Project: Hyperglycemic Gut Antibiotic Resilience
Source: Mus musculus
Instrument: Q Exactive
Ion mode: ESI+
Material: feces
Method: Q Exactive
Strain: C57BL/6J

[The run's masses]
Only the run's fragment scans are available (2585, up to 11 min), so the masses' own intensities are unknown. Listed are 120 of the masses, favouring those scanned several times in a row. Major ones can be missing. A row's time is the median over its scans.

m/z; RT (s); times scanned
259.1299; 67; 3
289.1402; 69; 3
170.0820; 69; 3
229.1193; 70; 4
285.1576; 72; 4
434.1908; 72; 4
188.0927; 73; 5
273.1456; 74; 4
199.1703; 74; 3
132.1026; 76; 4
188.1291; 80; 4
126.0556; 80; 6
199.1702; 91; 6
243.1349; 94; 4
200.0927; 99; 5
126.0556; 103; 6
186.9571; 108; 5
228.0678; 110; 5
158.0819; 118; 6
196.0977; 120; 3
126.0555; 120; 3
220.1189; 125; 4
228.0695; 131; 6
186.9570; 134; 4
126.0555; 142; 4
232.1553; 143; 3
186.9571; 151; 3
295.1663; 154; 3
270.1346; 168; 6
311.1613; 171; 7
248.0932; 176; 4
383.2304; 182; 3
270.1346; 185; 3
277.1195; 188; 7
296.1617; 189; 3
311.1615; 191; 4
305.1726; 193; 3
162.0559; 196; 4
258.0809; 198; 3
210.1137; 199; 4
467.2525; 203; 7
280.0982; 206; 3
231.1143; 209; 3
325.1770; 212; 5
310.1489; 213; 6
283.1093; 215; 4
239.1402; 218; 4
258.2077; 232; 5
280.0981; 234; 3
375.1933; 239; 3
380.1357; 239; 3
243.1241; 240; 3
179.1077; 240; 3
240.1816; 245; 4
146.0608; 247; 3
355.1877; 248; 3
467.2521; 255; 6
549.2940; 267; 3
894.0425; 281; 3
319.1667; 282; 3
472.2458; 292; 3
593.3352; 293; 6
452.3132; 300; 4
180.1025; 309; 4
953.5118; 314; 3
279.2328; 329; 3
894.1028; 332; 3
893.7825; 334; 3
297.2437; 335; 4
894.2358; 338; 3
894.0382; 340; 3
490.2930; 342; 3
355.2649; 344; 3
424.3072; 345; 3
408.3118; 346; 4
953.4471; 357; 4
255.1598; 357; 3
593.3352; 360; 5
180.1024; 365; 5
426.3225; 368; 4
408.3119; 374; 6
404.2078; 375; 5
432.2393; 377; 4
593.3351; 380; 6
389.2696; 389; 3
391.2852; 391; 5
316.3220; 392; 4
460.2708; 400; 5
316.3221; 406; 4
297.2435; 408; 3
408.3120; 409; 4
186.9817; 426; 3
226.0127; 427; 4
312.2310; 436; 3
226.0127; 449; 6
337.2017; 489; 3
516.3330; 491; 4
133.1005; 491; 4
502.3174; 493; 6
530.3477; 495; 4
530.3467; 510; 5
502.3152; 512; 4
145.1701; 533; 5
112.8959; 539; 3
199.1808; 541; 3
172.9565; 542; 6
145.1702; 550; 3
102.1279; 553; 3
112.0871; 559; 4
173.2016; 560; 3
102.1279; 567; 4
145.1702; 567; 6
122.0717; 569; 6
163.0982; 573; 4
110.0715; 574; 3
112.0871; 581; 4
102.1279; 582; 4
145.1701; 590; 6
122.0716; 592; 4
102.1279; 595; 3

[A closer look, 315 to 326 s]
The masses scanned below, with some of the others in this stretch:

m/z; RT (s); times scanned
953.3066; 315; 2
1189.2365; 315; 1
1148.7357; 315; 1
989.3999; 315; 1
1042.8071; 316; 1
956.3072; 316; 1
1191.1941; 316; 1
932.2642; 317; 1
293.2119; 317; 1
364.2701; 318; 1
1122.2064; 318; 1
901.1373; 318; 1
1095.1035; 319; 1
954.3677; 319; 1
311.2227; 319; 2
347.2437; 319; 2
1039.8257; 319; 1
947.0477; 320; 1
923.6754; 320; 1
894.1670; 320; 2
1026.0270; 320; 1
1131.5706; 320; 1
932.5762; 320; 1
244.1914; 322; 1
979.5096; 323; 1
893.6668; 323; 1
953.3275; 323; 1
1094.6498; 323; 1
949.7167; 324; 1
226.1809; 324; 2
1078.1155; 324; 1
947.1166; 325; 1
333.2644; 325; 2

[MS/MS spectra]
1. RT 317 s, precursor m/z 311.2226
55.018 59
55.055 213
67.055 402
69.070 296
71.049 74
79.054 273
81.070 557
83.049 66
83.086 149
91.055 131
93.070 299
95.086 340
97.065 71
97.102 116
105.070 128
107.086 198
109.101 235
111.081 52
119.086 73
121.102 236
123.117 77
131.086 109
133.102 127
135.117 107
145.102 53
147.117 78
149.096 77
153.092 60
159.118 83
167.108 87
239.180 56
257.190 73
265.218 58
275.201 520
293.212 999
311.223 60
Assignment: The ion is C18H31O4+. Estimated probability 1.00.

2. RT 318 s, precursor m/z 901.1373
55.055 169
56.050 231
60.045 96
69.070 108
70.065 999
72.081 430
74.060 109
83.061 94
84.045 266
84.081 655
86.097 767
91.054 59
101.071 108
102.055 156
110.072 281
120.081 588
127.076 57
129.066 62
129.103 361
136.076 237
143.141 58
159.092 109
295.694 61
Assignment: Small ions: 120.081 C8H10N+, 86.097 C5H12N+, 84.081 C5H10N+, 72.081 C4H10N+, 70.065 C4H8N+. Formula: undetermined. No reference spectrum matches.

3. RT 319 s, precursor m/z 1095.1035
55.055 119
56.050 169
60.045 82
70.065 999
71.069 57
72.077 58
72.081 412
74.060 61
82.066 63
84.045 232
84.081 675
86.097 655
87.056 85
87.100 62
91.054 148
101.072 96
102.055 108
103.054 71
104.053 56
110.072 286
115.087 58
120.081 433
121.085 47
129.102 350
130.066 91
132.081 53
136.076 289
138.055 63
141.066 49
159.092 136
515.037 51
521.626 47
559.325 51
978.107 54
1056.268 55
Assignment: Small ions: 120.081 C8H10N+, 86.097 C5H12N+, 84.081 C5H10N+, 72.081 C4H10N+, 70.065 C4H8N+. Formula: undetermined. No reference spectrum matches.

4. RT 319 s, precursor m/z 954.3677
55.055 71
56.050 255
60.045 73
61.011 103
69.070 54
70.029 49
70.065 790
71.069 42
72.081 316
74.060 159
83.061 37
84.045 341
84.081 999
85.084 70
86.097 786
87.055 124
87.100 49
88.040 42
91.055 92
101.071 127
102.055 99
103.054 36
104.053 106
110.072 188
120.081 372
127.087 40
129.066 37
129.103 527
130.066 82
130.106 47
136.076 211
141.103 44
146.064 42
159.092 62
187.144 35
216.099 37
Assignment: Small ions: 120.081 C8H10N+, 86.097 C5H12N+, 84.081 C5H10N+, 84.045 C4H6NO+, 70.065 C4H8N+. Formula: undetermined. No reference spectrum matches.

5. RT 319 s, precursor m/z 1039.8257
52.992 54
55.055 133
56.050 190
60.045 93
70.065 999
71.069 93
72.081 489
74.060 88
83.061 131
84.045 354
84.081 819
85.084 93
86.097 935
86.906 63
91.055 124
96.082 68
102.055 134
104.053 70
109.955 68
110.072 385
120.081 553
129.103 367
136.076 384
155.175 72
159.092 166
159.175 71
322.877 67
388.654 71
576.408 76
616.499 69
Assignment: Small ions: 120.081 C8H10N+, 86.097 C5H12N+, 84.081 C5H10N+, 72.081 C4H10N+, 70.065 C4H8N+. Formula: undetermined. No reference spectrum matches.

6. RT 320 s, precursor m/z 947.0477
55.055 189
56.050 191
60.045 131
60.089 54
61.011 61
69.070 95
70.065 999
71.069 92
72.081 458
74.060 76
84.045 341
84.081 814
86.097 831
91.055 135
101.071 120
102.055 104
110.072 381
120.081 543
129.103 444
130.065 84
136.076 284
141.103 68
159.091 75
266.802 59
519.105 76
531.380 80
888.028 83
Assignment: Small ions: 120.081 C8H10N+, 86.097 C5H12N+, 84.081 C5H10N+, 72.081 C4H10N+, 70.065 C4H8N+. Formula: undetermined. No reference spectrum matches.

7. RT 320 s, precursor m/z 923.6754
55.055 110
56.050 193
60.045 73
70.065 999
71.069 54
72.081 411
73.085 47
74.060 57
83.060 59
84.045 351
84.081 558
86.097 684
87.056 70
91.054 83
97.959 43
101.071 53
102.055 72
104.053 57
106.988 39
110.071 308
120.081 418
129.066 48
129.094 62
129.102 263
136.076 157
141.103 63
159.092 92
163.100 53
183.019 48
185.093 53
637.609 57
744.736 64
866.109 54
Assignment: Small ions: 120.081 C8H10N+, 86.097 C5H12N+, 84.081 C5H10N+, 72.081 C4H10N+, 70.065 C4H8N+. Formula: undetermined. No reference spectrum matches.

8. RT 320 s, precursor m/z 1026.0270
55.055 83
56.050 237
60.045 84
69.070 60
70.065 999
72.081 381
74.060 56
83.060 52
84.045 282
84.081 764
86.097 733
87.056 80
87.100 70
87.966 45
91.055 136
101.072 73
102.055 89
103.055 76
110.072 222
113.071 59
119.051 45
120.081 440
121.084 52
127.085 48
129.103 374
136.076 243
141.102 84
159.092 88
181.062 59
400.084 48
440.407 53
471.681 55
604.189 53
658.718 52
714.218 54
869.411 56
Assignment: Small ions: 120.081 C8H10N+, 86.097 C5H12N+, 84.081 C5H10N+, 72.081 C4H10N+, 70.065 C4H8N+. Formula: undetermined. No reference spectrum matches.

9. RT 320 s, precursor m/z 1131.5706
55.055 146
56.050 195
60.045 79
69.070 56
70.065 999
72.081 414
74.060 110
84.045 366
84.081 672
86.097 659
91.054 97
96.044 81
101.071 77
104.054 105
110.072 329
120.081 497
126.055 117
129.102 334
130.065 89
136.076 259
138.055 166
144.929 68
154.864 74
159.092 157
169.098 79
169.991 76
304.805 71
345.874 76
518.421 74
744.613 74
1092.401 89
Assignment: Ion formula probably C63H75N10O10+. Estimated probability 0.57.

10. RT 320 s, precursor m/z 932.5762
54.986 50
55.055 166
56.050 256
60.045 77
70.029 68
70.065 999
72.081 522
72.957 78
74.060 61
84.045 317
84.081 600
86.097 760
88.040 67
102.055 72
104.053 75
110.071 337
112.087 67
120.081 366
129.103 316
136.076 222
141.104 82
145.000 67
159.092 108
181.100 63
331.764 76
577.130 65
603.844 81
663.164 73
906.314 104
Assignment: The ion is C46H82N3O16+. Estimated probability 0.93. Class: Carboxylic acids and derivatives. Another ion of the same compound would help confirm this.

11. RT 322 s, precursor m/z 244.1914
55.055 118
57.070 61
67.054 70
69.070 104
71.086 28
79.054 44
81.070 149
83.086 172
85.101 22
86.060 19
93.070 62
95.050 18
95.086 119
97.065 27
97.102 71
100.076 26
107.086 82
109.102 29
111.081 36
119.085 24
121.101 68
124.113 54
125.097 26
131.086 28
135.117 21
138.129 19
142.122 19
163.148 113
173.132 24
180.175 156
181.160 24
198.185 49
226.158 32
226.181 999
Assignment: Ion C13H26NO3+, likely [M+H]+ of C13H25NO3; structure open. Estimated probability 0.97. Class: Fatty Acyls.
Ranked candidates for C13H25NO3 [M+H]+: 13-amino-13-oxotridecanoic acid, NC(=O)CCCCCCCCCCCC(=O)O (in silico) 0.21; other 0.79

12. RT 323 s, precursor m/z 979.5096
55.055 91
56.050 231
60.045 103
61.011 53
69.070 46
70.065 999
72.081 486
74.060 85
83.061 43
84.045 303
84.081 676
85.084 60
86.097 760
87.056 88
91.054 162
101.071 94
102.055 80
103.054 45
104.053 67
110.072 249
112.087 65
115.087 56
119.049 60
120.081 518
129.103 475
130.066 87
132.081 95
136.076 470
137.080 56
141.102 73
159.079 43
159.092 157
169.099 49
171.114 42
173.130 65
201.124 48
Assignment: Small ions: 120.081 C8H10N+, 86.097 C5H12N+, 84.081 C5H10N+, 72.081 C4H10N+, 70.065 C4H8N+. Formula: undetermined. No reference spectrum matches.

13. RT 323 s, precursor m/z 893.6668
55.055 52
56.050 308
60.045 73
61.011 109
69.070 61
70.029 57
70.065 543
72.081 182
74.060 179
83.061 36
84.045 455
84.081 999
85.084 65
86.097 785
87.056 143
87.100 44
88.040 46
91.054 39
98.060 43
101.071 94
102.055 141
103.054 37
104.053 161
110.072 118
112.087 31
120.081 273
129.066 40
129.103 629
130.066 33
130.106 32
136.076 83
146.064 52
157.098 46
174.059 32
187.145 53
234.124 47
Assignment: Small ions: 86.097 C5H12N+, 84.081 C5H10N+, 84.045 C4H6NO+, 70.065 C4H8N+, 56.050 C3H6N+. Formula: undetermined. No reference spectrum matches.

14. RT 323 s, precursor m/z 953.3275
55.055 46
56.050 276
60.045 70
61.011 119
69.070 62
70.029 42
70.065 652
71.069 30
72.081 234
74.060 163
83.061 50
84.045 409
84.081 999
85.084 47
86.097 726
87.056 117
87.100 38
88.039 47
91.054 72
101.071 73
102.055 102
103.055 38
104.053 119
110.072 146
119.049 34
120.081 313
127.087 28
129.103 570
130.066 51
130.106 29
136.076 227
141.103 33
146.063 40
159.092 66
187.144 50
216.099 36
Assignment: Small ions: 120.081 C8H10N+, 86.097 C5H12N+, 84.081 C5H10N+, 84.045 C4H6NO+, 70.065 C4H8N+. Formula: undetermined. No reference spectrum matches.

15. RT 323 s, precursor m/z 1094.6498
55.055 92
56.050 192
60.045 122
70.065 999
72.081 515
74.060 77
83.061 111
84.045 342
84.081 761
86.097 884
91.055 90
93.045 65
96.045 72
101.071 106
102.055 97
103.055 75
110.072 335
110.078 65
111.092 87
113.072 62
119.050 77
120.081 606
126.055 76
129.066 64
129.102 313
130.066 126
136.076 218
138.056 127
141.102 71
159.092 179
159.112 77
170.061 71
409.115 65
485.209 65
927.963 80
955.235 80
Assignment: Small ions: 120.081 C8H10N+, 86.097 C5H12N+, 84.081 C5H10N+, 72.081 C4H10N+, 70.065 C4H8N+. Formula: undetermined. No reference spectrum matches.

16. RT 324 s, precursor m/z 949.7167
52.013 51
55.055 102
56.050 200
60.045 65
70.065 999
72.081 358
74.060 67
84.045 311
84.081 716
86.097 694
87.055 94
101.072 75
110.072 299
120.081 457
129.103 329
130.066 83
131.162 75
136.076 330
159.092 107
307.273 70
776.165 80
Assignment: Small ions: 120.081 C8H10N+, 86.097 C5H12N+, 84.081 C5H10N+, 72.081 C4H10N+, 70.065 C4H8N+. Formula: undetermined. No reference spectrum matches.

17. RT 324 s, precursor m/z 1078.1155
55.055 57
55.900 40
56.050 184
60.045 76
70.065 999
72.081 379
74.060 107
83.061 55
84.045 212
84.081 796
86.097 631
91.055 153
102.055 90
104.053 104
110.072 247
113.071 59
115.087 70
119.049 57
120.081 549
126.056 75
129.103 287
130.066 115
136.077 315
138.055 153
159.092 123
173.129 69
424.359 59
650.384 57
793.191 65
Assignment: Small ions: 120.081 C8H10N+, 86.097 C5H12N+, 84.081 C5H10N+, 72.081 C4H10N+, 70.065 C4H8N+. Formula: undetermined. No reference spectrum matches.

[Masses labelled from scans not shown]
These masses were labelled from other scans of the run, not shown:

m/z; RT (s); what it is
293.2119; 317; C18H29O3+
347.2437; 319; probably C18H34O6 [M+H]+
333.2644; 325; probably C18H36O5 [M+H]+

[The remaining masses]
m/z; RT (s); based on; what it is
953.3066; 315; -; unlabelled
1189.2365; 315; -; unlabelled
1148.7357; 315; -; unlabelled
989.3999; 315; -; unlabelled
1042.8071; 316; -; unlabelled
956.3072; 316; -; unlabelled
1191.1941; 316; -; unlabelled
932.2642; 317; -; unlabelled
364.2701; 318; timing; probably [M+NH4]+ of the molecule that gives 347.2437 (C18H34O6)
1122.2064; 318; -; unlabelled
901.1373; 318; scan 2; unlabelled
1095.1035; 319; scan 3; unlabelled
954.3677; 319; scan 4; unlabelled
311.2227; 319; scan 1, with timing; probably [M+H-2H2O]+ of the molecule that gives 347.2437 (C18H34O6)
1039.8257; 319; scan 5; unlabelled
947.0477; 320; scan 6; unlabelled
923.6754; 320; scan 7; unlabelled
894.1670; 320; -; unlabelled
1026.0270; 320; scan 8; unlabelled
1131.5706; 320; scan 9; tentatively C63H75N10O10+
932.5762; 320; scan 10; probably C46H82N3O16+
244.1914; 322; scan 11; probably C13H25NO3 [M+H]+
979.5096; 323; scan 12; unlabelled
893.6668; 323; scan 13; unlabelled
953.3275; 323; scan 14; unlabelled
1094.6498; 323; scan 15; unlabelled
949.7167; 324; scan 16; unlabelled
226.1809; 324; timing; probably [M+H-H2O]+ of the molecule that gives 244.1914 (C13H25NO3)
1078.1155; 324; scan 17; unlabelled
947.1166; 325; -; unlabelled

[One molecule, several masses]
- At 319 s, 3 masses probably come from one molecule, C18H34O6: 347.2437 [M+H]+, 364.2701 [M+NH4]+ and 311.2227 [M+H-2H2O]+.
- At 322 s, 2 masses probably come from one molecule, C13H25NO3: 244.1914 [M+H]+ and 226.1809 [M+H-H2O]+.